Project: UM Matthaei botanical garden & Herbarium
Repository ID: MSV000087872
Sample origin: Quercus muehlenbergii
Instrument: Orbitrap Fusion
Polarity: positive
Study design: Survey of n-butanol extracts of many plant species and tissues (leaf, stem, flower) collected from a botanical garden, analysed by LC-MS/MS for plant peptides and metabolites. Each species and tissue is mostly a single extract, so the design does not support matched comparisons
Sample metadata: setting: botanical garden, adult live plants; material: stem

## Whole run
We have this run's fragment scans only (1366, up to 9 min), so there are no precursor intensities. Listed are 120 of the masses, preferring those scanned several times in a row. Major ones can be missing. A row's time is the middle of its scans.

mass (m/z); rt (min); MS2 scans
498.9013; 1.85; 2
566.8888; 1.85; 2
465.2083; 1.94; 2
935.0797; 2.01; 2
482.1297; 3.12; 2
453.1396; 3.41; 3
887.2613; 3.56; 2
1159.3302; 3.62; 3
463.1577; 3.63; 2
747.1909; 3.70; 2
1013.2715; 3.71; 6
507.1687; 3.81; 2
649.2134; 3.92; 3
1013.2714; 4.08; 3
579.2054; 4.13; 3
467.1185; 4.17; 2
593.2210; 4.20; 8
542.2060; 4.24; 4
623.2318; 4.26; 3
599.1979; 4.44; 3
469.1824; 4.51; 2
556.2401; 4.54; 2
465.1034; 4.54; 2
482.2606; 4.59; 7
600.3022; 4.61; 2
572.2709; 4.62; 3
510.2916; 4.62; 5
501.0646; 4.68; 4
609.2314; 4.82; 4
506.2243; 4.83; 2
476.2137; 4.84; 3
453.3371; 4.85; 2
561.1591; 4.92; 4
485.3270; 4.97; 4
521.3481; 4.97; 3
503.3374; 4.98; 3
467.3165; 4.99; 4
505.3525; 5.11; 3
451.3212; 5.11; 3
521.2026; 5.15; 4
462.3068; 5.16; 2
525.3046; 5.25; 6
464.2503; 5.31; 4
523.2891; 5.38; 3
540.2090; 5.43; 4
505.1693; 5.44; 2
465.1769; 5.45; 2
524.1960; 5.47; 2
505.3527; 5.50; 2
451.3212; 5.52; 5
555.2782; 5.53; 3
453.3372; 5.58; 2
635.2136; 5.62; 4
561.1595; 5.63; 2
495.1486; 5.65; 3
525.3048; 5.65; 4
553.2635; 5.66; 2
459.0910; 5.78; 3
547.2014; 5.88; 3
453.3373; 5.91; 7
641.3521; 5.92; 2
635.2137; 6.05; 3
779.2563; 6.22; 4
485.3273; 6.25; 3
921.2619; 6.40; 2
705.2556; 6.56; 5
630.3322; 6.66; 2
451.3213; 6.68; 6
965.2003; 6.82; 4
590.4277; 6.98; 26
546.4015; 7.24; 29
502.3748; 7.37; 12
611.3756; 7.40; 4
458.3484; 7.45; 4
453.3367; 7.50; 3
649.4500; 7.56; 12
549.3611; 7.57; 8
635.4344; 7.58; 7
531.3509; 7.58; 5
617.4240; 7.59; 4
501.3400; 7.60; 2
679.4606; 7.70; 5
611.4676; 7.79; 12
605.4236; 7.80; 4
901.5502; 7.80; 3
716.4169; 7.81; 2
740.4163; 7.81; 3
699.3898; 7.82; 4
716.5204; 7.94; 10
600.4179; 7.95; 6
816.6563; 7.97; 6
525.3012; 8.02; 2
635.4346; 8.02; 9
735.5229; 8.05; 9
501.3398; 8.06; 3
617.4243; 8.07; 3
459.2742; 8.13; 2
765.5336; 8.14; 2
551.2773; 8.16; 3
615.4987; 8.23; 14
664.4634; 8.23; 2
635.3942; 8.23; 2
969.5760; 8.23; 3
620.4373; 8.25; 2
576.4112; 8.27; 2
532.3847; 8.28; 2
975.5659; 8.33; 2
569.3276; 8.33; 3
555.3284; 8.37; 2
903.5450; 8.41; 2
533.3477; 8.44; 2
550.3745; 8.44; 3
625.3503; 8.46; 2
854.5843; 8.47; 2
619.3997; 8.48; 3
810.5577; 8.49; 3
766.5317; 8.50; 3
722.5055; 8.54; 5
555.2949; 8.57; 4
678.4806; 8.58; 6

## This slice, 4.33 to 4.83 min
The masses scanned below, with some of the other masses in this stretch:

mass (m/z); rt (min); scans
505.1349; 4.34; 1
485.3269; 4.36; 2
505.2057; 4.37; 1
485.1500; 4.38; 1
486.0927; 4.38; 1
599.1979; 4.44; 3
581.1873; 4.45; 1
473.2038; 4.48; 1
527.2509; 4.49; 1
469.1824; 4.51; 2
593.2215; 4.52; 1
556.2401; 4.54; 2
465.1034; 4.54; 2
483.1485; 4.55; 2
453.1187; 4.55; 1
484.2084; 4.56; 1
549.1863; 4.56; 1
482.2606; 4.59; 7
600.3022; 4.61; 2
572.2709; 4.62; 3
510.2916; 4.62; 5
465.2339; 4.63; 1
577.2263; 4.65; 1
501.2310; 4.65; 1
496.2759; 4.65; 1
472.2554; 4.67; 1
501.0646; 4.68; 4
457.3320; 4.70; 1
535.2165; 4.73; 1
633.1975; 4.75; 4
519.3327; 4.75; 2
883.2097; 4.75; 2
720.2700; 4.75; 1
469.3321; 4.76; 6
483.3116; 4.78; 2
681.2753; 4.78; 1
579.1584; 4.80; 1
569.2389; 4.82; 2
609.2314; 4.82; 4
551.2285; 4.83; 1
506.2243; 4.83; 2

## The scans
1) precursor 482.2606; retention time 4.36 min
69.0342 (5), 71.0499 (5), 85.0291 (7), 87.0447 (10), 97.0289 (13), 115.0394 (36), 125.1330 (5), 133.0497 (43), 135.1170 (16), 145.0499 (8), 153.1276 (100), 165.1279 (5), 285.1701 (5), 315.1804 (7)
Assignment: Likely formula C21H36O11 ([M+NH4]+, ion C21H40NO11+).
Peak assignments:
  69.0342 C4H5O+
  71.0499 C4H7O+
  85.0291 C4H5O2+
  87.0447 C4H7O2+
  97.0289 C5H5O2+
  115.0394 C5H7O3+
  125.1330 C9H17+
  133.0497 C5H9O4+
  135.1170 C10H15+
  145.0499 C6H9O4+
  153.1276 C10H17O+
  165.1279 C11H17O+
  285.1701 C15H25O5+
  315.1804 C16H27O6+

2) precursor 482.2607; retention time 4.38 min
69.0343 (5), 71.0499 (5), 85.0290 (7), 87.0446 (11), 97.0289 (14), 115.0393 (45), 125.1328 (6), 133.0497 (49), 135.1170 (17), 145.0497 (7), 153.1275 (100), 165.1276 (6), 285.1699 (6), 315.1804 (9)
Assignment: Likely formula C21H36O11 ([M+NH4]+, ion C21H40NO11+).
Peak assignments:
  69.0343 C4H5O+
  71.0499 C4H7O+
  85.0290 C4H5O2+
  87.0446 C4H7O2+
  97.0289 C5H5O2+
  115.0393 C5H7O3+
  125.1328 C9H17+
  133.0497 C5H9O4+
  135.1170 C10H15+
  145.0497 C6H9O4+
  153.1275 C10H17O+
  165.1276 C11H17O+
  285.1699 C15H25O5+
  315.1804 C16H27O6+

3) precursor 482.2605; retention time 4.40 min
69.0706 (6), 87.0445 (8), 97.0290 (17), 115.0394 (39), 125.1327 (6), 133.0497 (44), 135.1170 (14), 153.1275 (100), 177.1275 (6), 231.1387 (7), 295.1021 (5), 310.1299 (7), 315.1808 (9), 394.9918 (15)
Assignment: Likely formula C21H36O11 ([M+NH4]+, ion C21H40NO11+).
Peak assignments:
  69.0706 C5H9+
  87.0445 C4H7O2+
  97.0290 C5H5O2+
  115.0394 C5H7O3+
  125.1327 C9H17+
  133.0497 C5H9O4+
  135.1170 C10H15+
  153.1275 C10H17O+
  177.1275 C12H17O+
  231.1387 C15H19O2+
  295.1021 C11H19O9+
  315.1808 C16H27O6+

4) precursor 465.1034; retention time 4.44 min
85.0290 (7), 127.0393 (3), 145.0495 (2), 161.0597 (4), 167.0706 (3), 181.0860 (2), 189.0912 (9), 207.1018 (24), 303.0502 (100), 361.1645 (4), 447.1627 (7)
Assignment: [M+H]+ of C21H20O12. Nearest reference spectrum Hyperoside, O=c1c(OC2OC(CO)C(O)C(O)C2O)c(-c2ccc(O)c(O)c2)oc2cc(O)cc(O)c12; the fit is partial, so an isomer is as likely. The spectrum does not separate it from Isoquercitroside (O=c1c(OC2OC(C(O)CO)C(O)C2O)c(-c2ccc(O)c(O)c2)oc2cc(O)cc(O)c12).
Peak assignments:
  85.0290 C4H5O2+
  127.0393 C6H7O3+
  145.0495 C6H9O4+
  303.0502 C15H11O7+

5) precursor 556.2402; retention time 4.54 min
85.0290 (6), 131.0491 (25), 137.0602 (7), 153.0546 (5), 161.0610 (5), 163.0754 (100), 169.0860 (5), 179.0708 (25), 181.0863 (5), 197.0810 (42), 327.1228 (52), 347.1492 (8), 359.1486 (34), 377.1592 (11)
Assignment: Likely formula C26H34O12 ([M+NH4]+, ion C26H38NO12+).
Peak assignments:
  85.0290 C4H5O2+
  131.0491 C9H7O+
  137.0602 C8H9O2+
  153.0546 C8H9O3+
  163.0754 C10H11O2+
  169.0860 C9H13O3+
  179.0708 C10H11O3+
  181.0863 C10H13O3+
  197.0810 C10H13O4+
  347.1492 C19H23O6+
  359.1486 C20H23O6+
  377.1592 C20H25O7+

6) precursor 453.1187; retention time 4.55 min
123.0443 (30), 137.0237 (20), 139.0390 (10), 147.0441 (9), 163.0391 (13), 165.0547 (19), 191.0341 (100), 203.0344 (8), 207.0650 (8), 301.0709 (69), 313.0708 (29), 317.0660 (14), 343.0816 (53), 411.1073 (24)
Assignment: Tentatively Cinchonain-Ib, O=C1CC(c2ccc(O)c(O)c2)c2c(cc(O)c3c2OC(c2ccc(O)c(O)c2)C(O)C3)O1 or a related isomer (C24H20O9, [M+H]+).
Peak assignments:
  123.0443 C7H7O2+
  137.0237 C7H5O3+
  139.0390 C7H7O3+
  147.0441 C9H7O2+
  163.0391 C9H7O3+
  165.0547 C9H9O3+
  191.0341 C10H7O4+
  203.0344 C11H7O4+
  207.0650 C11H11O4+
  301.0709 C16H13O6+
  313.0708 C17H13O6+
  317.0660 C16H13O7+
  343.0816 C18H15O7+
  411.1073 C22H19O8+ loss of C2H2O
Candidates for C24H20O9 [M+H]+, with the chance of each:
  Cinchonain-Ib, O=C1CC(c2ccc(O)c(O)c2)c2c(cc(O)c3c2OC(c2ccc(O)c(O)c2)C(O)C3)O1 45%
  cinchonain Id, O=C1CC(c2ccc(O)c(O)c2)c2c(O)cc3c(c2O1)CC(O)C(c1ccc(O)c(O)c1)O3 5%
  O=C1CC(c2ccc(O)c(O)c2)c2c(cc3c(c2O)CC(O)C(c2ccc(O)c(O)c2)O3)O1 4%
  none of these 46%

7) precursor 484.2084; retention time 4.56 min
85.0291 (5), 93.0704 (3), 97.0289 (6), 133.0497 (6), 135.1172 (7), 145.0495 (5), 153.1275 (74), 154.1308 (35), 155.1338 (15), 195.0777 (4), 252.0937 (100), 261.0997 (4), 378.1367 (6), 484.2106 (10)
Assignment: Small ions: 153.1275 C10H17O+, 135.1172 C10H15+, 97.0289 C5H5O2+, 85.0291 C4H5O2+. No confident formula. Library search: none.

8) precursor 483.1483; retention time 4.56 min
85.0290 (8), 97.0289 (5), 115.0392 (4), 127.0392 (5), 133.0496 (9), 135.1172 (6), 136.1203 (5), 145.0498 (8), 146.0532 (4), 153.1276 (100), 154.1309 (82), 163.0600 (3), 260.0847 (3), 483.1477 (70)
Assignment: Best ion formula, uncertain: C22H27O12+. A better scan would help confirm this.
Peak assignments:
  85.0290 C4H5O2+
  97.0289 C5H5O2+
  115.0392 C5H7O3+
  127.0392 C6H7O3+
  133.0496 C5H9O4+
  135.1172 C10H15+
  145.0498 C6H9O4+
  153.1276 C10H17O+
  483.1477 precursor

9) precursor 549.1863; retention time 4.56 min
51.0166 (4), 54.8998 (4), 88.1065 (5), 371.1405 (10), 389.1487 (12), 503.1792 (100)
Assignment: Tentative formulas, best first: C29H29N2O9+ 0.44. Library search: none.

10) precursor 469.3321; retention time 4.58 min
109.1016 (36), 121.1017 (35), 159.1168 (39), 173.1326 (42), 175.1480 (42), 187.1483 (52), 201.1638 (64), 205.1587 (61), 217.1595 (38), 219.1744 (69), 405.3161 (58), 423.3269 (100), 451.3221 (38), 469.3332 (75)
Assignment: Composition C30H45O4+; not identified further. Likely class: Prenol lipids.
Peak assignments:
  109.1016 C8H13+
  121.1017 C9H13+
  159.1168 C12H15+
  173.1326 C13H17+
  175.1480 C13H19+
  187.1483 C14H19+
  201.1638 C15H21+
  205.1587 C14H21O+
  217.1595 C15H21O+
  219.1744 C15H23O+
  405.3161 C29H41O+ loss of CH2O2 + H2O
  423.3269 C29H43O2+ loss of CH2O2
  451.3221 C30H43O3+ loss of H2O
  469.3332 precursor

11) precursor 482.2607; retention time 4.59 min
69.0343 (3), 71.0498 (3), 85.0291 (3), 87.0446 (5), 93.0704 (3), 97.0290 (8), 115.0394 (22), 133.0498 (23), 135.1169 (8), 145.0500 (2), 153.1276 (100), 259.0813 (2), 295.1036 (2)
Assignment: Likely formula C21H36O11 ([M+NH4]+, ion C21H40NO11+).
Peak assignments:
  87.0446 C4H7O2+
  97.0290 C5H5O2+
  115.0394 C5H7O3+
  133.0498 C5H9O4+
  135.1169 C10H15+
  153.1276 C10H17O+
Candidates for C21H36O11 [M+NH4]+, with the chance of each:
  C=CC1(C)CCC(C(C)(C)OC2OC(COC3OCC(O)(CO)C3O)C(O)C(O)C2O)O1 13%
  CC1(C)C2CCC(O)(COC3OC(COC4OCC(O)(CO)C4O)C(O)C(O)C3O)C1C2 4%
  CC1(C)OC2(C)CCC1CC2OC1OC(COC2OCC(O)(CO)C2O)C(O)C(O)C1O 4%
  Linalool oxide D 3-[apiosyl-(1->6)-glucoside], C=CC1(C)CCC(OC2OC(COC3OCC(O)(CO)C3O)C(O)C(O)C2O)C(C)(C)O1 4%
  none of these 75%

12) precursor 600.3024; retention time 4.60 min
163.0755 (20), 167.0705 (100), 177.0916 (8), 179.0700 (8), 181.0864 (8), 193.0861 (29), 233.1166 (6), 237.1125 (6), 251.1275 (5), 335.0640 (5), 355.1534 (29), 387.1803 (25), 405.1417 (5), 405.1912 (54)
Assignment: Likely formula C29H42O12 ([M+NH4]+, ion C29H46NO12+).
Peak assignments:
  163.0755 C10H11O2+
  167.0705 C9H11O3+
  177.0916 C11H13O2+
  179.0700 C10H11O3+
  181.0864 C10H13O3+
  193.0861 C11H13O3+
  233.1166 C14H17O3+
  237.1125 C13H17O4+
  251.1275 C14H19O4+
  405.1912 C22H29O7+

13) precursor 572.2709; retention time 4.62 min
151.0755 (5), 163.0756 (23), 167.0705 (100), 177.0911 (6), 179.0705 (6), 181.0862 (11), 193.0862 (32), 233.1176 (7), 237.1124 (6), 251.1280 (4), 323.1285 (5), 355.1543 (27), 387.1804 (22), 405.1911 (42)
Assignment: Tentatively Ssioriside, COc1cc(CC(CO)C(COC2OCC(O)C(O)C2O)Cc2cc(OC)c(O)c(OC)c2)cc(OC)c1O or a related isomer (C27H38O12, [M+NH4]+).
Peak assignments:
  151.0755 C9H11O2+
  163.0756 C10H11O2+
  167.0705 C9H11O3+
  177.0911 C11H13O2+
  179.0705 C10H11O3+
  181.0862 C10H13O3+
  193.0862 C11H13O3+
  233.1176 C14H17O3+
  237.1124 C13H17O4+
  251.1280 C14H19O4+
  405.1911 C22H29O7+

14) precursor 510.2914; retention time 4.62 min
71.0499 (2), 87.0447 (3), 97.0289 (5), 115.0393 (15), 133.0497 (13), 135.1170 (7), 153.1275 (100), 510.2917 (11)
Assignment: Best ion formula, uncertain: C23H44NO11+.
Peak assignments:
  97.0289 C5H5O2+
  115.0393 C5H7O3+
  133.0497 C5H9O4+
  135.1170 C10H15+
  153.1275 C10H17O+
  510.2917 precursor

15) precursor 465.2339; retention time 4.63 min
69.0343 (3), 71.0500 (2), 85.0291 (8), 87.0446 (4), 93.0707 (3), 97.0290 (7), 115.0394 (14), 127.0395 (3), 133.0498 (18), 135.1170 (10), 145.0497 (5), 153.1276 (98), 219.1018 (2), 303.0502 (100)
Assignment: This mass peaks at the same time as that of scan 1, and the two masses fit one molecule, C21H36O11, as [M+NH4]+ there and [M+H]+ here. So this ion is probably C21H37O11+.
Peak assignments:
  85.0291 C4H5O2+
  87.0446 C4H7O2+
  97.0290 C5H5O2+
  115.0394 C5H7O3+
  133.0498 C5H9O4+
  135.1170 C10H15+
  145.0497 C6H9O4+
  153.1276 C10H17O+

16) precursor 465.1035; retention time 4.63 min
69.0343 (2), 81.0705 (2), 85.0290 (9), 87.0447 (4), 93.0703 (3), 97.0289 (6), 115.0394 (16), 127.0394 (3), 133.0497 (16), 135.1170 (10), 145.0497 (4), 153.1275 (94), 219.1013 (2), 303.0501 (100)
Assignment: Composition C21H21O12+; not identified further. Likely class: Flavonoids.
Peak assignments:
  85.0290 C4H5O2+
  97.0289 C5H5O2+
  115.0394 C5H7O3+
  133.0497 C5H9O4+
  135.1170 C10H15+
  145.0497 C6H9O4+
  303.0501 C15H11O7+

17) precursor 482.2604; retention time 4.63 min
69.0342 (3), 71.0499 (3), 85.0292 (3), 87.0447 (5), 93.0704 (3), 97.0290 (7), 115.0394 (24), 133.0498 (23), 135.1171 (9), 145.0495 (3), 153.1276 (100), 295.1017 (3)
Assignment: Likely formula C21H36O11 ([M+NH4]+, ion C21H40NO11+).
Peak assignments:
  87.0447 C4H7O2+
  97.0290 C5H5O2+
  115.0394 C5H7O3+
  133.0498 C5H9O4+
  135.1171 C10H15+
  153.1276 C10H17O+
Candidates for C21H36O11 [M+NH4]+, with the chance of each:
  C=CC1(C)CCC(C(C)(C)OC2OC(COC3OCC(O)(CO)C3O)C(O)C(O)C2O)O1 13%
  CC1(C)C2CCC(O)(COC3OC(COC4OCC(O)(CO)C4O)C(O)C(O)C3O)C1C2 4%
  CC1(C)OC2(C)CCC1CC2OC1OC(COC2OCC(O)(CO)C2O)C(O)C(O)C1O 4%
  Linalool oxide D 3-[apiosyl-(1->6)-glucoside], C=CC1(C)CCC(OC2OC(COC3OCC(O)(CO)C3O)C(O)C(O)C2O)C(C)(C)O1 4%
  none of these 75%

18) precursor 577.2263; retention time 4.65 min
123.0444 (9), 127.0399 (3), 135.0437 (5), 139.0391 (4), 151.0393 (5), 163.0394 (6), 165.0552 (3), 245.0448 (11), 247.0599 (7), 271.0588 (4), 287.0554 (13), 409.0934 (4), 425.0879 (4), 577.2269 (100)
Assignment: Appears at about the same time as scan 13, and together they fit one molecule, C27H38O12, as [M+NH4]+ there and [M+Na]+ here. That would make the ion C27H38NaO12+.
Peak assignments:
  123.0444 C7H7O2+
  127.0399 C6H7O3+
  135.0437 C8H7O2+
  139.0391 C7H7O3+
  151.0393 C8H7O3+
  163.0394 C9H7O3+
  165.0552 C9H9O3+
  245.0448 C13H9O5+
  247.0599 C13H11O5+
  271.0588 C13H12NaO5+
  287.0554 C15H11O6+
  577.2269 precursor

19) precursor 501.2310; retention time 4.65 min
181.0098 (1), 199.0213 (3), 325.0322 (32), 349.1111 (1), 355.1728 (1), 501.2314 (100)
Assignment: Best ion formula, uncertain: C24H37O11+. A better scan would help confirm this.

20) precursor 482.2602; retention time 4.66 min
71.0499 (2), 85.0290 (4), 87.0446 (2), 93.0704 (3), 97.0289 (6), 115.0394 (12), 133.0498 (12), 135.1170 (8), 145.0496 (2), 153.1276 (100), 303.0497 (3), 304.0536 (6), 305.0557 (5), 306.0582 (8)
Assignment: Likely formula C21H36O11 ([M+NH4]+, ion C21H40NO11+).
Peak assignments:
  97.0289 C5H5O2+
  115.0394 C5H7O3+
  133.0498 C5H9O4+
  135.1170 C10H15+
  153.1276 C10H17O+
Candidates for C21H36O11 [M+NH4]+, with the chance of each:
  C=CC1(C)CCC(C(C)(C)OC2OC(COC3OCC(O)(CO)C3O)C(O)C(O)C2O)O1 13%
  CC1(C)C2CCC(O)(COC3OC(COC4OCC(O)(CO)C4O)C(O)C(O)C3O)C1C2 4%
  CC1(C)OC2(C)CCC1CC2OC1OC(COC2OCC(O)(CO)C2O)C(O)C(O)C1O 4%
  Linalool oxide D 3-[apiosyl-(1->6)-glucoside], C=CC1(C)CCC(OC2OC(COC3OCC(O)(CO)C3O)C(O)C(O)C2O)C(C)(C)O1 4%
  none of these 75%

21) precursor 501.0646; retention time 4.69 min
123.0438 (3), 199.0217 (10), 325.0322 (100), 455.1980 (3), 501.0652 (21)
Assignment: Likely formula C21H18O13 ([M+Na]+, ion C21H18NaO13+).
Peak assignments:
  199.0217 C6H8NaO6+
  325.0322 C15H10NaO7+
  501.0652 precursor

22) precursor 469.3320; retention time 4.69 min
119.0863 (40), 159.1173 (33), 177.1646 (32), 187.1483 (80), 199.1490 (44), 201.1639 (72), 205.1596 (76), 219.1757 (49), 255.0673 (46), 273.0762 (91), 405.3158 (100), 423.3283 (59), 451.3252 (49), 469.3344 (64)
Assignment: Composition C30H45O4+; not identified further.
Peak assignments:
  119.0863 C9H11+
  159.1173 C12H15+
  177.1646 C13H21+
  187.1483 C14H19+
  199.1490 C15H19+
  201.1639 C15H21+
  205.1596 C14H21O+
  405.3158 C29H41O+ loss of CH2O2 + H2O
  423.3283 C29H43O2+ loss of CH2O2
  469.3344 precursor

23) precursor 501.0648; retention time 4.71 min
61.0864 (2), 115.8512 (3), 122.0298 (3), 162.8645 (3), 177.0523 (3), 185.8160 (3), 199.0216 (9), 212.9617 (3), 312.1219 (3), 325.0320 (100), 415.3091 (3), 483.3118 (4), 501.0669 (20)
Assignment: Composition C21H18NaO13+; not identified further. A better scan would help confirm this.
Peak assignments:
  199.0216 C6H8NaO6+
  325.0320 C15H10NaO7+
  501.0669 precursor

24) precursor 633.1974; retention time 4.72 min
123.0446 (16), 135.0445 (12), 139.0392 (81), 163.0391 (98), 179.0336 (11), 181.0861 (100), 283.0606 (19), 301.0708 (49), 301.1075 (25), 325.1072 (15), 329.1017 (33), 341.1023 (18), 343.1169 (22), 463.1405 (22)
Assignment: Likely formula C34H32O12 ([M+H]+, ion C34H33O12+).
Peak assignments:
  123.0446 C7H7O2+
  135.0445 C8H7O2+
  139.0392 C7H7O3+
  163.0391 C9H7O3+
  179.0336 C9H7O4+
  181.0861 C10H13O3+
  283.0606 C16H11O5+
  301.0708 C16H13O6+
  301.1075 C17H17O5+
  325.1072 C19H17O5+
  329.1017 C18H17O6+
  341.1023 C19H17O6+
  343.1169 C19H19O6+
  463.1405 C26H23O8+

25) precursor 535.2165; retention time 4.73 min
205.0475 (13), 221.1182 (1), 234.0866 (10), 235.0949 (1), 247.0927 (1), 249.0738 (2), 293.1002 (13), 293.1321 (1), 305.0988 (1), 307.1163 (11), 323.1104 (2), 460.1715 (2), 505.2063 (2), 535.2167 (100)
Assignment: Likely COc1cc(C(O)C(CO)Oc2c(OC)cc(CCCO)cc2OC)cc(OC)c1OC(CO)CO (C25H36O11, [M+Na]+).
Peak assignments:
  205.0475 C9H10NaO4+
  221.1182 C13H17O3+
  234.0866 C11H15NaO4+•
  235.0949 C11H16NaO4+
  249.0738 C11H14NaO5+
  293.1002 C13H18NaO6+
  293.1321 C23H17+
  305.0988 C14H18NaO6+
  323.1104 C14H20NaO7+
  505.2063 C24H34NaO10+ loss of CH2O
  535.2167 precursor
Candidates for C25H36O11 [M+Na]+, with the chance of each:
  COc1cc(C(O)C(CO)Oc2c(OC)cc(CCCO)cc2OC)cc(OC)c1OC(CO)CO 71%
  none of these 29%

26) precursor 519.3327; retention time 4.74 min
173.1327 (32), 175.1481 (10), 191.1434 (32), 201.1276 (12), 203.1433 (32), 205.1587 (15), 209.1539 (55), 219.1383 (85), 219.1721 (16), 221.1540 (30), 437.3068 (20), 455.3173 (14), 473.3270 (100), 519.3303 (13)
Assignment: Tentatively CC1(C)CCC2(C(=O)O)CCC3(C)C(=CCC4C5(C)CC(O)C(O)C(C)(C(=O)O)C5CCC43C)C2C1O or a related isomer (C30H46O7, [M+H]+).
Peak assignments:
  173.1327 C13H17+
  175.1481 C13H19+
  191.1434 C13H19O+
  201.1276 C14H17O+
  203.1433 C14H19O+
  205.1587 C14H21O+
  209.1539 C13H21O2+
  219.1383 C14H19O2+
  221.1540 C14H21O2+
  437.3068 C29H41O3+
  455.3173 C29H43O4+ loss of CH2O2 + H2O
  473.3270 C29H45O5+ loss of CH2O2
  519.3303 precursor

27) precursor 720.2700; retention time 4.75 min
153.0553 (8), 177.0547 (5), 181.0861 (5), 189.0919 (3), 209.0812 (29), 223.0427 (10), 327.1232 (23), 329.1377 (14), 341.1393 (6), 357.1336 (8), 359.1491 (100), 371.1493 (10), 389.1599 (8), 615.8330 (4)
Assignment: Likely formula C31H42O18 ([M+NH4]+, ion C31H46NO18+). A better scan would help confirm this.
Peak assignments:
  153.0553 C8H9O3+
  177.0547 C10H9O3+
  181.0861 C10H13O3+
  209.0812 C11H13O4+
  327.1232 C19H19O5+
  329.1377 C19H21O5+
  341.1393 C20H21O5+
  357.1336 C20H21O6+
  359.1491 C20H23O6+
  371.1493 C21H23O6+
  389.1599 C21H25O7+
Candidates for C31H42O18 [M+NH4]+, with the chance of each:
  CC=C1C(OC2OC(CO)C(O)C(O)C2O)OC=C(C(=O)OC)C1CC(=O)OCCc1ccc(O)c(OC2OC(CO)C(O)C(O)C2O)c1 19%
  CC=C1C(OC2OC(CO)C(O)C(O)C2O)OC=C(C(=O)OC)C1CC(=O)OCCc1ccc(OC2OC(CO)C(O)C(O)C2O)c(O)c1 10%
  none of these 71%

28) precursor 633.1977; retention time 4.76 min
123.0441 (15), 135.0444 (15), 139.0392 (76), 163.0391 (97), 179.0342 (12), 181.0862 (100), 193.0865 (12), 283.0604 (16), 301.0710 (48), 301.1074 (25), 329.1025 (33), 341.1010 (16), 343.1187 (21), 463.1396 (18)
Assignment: Likely formula C34H32O12 ([M+H]+, ion C34H33O12+).
Peak assignments:
  123.0441 C7H7O2+
  135.0444 C8H7O2+
  139.0392 C7H7O3+
  163.0391 C9H7O3+
  179.0342 C9H7O4+
  181.0862 C10H13O3+
  193.0865 C11H13O3+
  283.0604 C16H11O5+
  301.0710 C16H13O6+
  301.1074 C17H17O5+
  329.1025 C18H17O6+
  341.1010 C19H17O6+
  343.1187 C19H19O6+
  463.1396 C26H23O8+

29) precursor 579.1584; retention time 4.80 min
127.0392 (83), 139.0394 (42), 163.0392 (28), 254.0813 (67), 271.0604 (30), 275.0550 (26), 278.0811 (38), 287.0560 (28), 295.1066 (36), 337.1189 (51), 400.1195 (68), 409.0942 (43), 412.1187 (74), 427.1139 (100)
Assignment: Small ions: 139.0394 C7H7O3+, 127.0392 C6H7O3+. No confident formula. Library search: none.

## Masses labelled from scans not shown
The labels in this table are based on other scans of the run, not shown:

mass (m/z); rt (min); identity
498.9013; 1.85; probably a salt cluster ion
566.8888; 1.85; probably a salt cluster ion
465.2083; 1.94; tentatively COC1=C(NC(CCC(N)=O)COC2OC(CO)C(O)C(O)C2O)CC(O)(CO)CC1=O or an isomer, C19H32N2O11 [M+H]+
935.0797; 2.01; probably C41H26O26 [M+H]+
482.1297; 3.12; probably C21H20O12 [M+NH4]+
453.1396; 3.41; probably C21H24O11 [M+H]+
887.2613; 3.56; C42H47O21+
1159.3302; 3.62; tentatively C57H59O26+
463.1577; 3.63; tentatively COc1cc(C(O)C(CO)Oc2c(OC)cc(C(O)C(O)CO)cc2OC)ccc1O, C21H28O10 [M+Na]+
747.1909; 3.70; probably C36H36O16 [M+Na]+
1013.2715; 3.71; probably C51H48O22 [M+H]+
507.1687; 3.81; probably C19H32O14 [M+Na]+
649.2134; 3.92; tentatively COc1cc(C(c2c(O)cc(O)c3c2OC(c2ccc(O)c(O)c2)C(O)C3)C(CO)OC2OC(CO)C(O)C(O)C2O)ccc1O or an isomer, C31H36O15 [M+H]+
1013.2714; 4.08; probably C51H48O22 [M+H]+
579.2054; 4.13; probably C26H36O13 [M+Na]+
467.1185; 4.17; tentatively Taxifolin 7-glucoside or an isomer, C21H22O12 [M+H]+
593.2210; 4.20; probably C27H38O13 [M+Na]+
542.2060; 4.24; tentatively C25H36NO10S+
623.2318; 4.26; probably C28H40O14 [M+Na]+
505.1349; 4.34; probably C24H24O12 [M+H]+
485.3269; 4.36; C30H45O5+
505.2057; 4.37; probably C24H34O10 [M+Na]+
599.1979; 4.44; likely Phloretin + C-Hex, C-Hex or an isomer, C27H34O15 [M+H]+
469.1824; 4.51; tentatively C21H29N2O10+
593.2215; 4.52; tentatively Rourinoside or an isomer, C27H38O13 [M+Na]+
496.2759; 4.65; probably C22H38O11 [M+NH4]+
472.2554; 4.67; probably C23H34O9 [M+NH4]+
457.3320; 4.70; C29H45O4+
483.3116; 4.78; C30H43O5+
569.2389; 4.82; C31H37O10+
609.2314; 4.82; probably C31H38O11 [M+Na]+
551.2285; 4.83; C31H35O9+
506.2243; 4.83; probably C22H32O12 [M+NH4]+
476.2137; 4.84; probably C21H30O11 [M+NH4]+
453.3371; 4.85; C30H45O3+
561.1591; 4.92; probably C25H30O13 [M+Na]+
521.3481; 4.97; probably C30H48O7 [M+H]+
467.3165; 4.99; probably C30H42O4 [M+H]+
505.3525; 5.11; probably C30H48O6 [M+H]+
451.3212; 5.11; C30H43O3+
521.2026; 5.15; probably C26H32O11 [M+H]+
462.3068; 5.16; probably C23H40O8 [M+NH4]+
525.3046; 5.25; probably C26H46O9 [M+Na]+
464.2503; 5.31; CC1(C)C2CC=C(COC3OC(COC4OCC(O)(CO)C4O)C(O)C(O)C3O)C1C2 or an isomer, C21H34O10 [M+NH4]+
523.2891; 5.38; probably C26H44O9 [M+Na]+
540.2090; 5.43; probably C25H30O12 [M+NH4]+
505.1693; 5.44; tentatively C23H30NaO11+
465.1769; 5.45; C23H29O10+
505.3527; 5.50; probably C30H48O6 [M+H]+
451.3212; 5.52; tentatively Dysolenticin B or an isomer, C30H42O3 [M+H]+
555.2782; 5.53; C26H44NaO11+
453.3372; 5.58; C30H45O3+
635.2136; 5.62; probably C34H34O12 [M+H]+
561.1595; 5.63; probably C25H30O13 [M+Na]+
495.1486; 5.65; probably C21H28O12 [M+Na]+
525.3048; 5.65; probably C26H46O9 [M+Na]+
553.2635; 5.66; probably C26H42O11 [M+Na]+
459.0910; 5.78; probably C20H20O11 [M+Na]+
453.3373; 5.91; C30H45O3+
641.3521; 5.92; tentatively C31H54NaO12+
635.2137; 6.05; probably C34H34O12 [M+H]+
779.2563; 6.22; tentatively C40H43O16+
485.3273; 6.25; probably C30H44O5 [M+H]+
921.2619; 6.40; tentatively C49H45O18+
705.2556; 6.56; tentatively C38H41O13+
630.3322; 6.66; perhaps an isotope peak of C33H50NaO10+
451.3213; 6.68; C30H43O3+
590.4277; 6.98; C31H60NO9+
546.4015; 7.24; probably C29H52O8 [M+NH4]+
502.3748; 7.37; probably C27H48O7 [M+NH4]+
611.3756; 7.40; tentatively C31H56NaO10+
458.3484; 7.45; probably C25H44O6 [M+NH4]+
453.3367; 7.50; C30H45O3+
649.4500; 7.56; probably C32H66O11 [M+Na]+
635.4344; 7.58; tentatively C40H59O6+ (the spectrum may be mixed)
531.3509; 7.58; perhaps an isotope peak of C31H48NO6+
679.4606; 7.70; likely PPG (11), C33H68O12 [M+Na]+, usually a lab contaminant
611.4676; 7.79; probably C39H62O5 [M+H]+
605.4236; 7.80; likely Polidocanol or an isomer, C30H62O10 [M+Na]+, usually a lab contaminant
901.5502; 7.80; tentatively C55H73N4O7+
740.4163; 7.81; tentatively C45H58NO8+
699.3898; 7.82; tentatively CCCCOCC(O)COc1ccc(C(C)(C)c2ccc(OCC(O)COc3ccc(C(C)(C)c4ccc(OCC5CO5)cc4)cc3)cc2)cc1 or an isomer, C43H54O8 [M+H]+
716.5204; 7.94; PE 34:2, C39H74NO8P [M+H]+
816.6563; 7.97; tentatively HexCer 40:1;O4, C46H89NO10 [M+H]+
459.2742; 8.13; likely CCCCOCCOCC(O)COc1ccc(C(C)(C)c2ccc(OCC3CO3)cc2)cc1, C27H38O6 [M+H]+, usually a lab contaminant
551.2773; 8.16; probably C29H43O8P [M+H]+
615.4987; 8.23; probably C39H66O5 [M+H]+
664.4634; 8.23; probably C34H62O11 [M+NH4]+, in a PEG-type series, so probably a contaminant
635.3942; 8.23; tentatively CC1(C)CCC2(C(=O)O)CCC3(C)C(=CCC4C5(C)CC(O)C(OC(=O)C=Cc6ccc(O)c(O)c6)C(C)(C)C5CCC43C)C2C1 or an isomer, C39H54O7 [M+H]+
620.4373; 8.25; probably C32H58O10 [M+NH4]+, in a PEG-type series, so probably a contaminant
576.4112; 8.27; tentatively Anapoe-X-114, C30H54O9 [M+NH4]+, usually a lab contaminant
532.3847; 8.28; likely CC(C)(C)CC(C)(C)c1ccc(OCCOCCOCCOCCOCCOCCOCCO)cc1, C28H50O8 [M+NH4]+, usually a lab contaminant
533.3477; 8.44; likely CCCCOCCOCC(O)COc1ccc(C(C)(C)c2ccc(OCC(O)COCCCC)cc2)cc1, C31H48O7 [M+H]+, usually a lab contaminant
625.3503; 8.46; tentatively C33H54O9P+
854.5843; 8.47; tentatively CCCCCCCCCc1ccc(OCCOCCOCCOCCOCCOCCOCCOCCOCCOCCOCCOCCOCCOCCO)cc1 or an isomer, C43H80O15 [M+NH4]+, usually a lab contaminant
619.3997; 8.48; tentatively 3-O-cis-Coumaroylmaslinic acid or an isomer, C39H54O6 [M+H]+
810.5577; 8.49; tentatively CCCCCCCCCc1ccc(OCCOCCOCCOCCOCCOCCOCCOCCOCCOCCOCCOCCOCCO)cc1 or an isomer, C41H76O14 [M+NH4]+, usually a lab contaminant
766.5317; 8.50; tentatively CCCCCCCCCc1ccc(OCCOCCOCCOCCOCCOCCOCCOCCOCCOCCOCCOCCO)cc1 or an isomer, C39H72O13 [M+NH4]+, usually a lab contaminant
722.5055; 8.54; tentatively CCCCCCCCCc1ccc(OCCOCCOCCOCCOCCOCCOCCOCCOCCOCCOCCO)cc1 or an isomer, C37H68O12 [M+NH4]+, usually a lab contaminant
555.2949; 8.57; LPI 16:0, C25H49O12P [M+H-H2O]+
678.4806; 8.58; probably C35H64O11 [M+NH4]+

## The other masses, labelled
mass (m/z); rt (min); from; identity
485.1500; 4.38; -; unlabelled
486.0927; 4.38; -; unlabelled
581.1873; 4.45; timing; probably [M+H-H2O]+ of the molecule that gives 599.1979 (likely Phloretin + C-Hex, C-Hex or an isomer)
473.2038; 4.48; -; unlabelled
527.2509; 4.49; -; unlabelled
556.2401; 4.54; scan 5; probably C26H34O12 [M+NH4]+
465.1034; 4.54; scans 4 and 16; tentatively Hyperoside or an isomer, C21H20O12 [M+H]+
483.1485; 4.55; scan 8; tentatively C22H27O12+
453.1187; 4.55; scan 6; tentatively Cinchonain-Ib or an isomer, C24H20O9 [M+H]+
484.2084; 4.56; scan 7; unlabelled
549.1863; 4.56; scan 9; unlabelled
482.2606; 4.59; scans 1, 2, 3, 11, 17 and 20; probably C21H36O11 [M+NH4]+
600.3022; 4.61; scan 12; probably C29H42O12 [M+NH4]+
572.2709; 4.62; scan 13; tentatively Ssioriside or an isomer, C27H38O12 [M+NH4]+
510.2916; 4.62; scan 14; tentatively C23H44NO11+
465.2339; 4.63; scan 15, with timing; probably [M+H]+ of the molecule that gives 482.2606 (C21H36O11)
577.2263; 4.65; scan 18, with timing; probably [M+Na]+ of the molecule that gives 572.2709 (tentatively Ssioriside or an isomer)
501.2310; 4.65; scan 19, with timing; tentatively C24H37O11+, though it may just be [M+Na]+ of the molecule that gives 496.2759 (C22H38O11)
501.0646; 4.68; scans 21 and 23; probably C21H18O13 [M+Na]+
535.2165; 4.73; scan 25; likely COc1cc(C(O)C(CO)Oc2c(OC)cc(CCCO)cc2OC)cc(OC)c1OC(CO)CO, C25H36O11 [M+Na]+
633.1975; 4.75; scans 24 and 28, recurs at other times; probably C34H32O12 [M+H]+ (perhaps background, or a peak's tail)
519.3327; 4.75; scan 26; tentatively CC1(C)CCC2(C(=O)O)CCC3(C)C(=CCC4C5(C)CC(O)C(O)C(C)(C(=O)O)C5CCC43C)C2C1O or an isomer, C30H46O7 [M+H]+
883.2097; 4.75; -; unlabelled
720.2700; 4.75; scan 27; probably C31H42O18 [M+NH4]+
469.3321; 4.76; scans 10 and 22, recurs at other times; C30H45O4+ (perhaps background, or a peak's tail)
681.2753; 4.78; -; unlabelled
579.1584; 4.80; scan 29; unlabelled
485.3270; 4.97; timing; probably [M+H-2H2O]+ of the molecule that gives 521.3481 (C30H48O7)
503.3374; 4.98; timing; probably [M+H-H2O]+ of the molecule that gives 521.3481 (C30H48O7)
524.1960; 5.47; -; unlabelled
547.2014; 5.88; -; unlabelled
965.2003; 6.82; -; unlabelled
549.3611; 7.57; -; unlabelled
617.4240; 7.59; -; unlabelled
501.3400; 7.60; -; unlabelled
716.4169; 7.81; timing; probably [M+NH4]+ of the molecule that gives 699.3898 (C43H54O8)
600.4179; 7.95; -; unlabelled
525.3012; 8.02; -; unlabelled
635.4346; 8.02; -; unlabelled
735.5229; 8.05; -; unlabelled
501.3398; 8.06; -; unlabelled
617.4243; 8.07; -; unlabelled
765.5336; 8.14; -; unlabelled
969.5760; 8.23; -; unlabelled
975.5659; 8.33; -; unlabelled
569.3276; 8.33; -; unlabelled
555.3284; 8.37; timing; probably [M+Na]+ of the molecule that gives 533.3477 (C31H48O7), usually a lab contaminant
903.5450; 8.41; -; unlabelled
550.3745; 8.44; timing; probably [M+NH4]+ of the molecule that gives 533.3477 (C31H48O7), usually a lab contaminant

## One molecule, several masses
- At 4.44 min, 2 masses probably come from one molecule, likely Phloretin + C-Hex, C-Hex or an isomer (C27H34O15): 599.1979 [M+H]+ and 581.1873 [M+H-H2O]+.
- At 4.59 min, 2 masses probably come from one molecule, C21H36O11: 482.2606 [M+NH4]+ and 465.2339 [M+H]+.
- At 4.62 min, 2 masses probably come from one molecule, tentatively Ssioriside or an isomer (C27H38O12): 572.2709 [M+NH4]+ and 577.2263 [M+Na]+.
- At 4.97 min, 3 masses probably come from one molecule, C30H48O7: 521.3481 [M+H]+, 503.3374 [M+H-H2O]+ and 485.3270 [M+H-2H2O]+.
- At 7.82 min, 2 masses probably come from one molecule, tentatively CCCCOCC(O)COc1ccc(C(C)(C)c2ccc(OCC(O)COc3ccc(C(C)(C)c4ccc(OCC5CO5)cc4)cc3)cc2)cc1 or an isomer (C43H54O8): 699.3898 [M+H]+ and 716.4169 [M+NH4]+.
- At 8.44 min, 3 masses probably come from one molecule, likely CCCCOCCOCC(O)COc1ccc(C(C)(C)c2ccc(OCC(O)COCCCC)cc2)cc1 (C31H48O7), usually a lab contaminant: 533.3477 [M+H]+, 555.3284 [M+Na]+ and 550.3745 [M+NH4]+.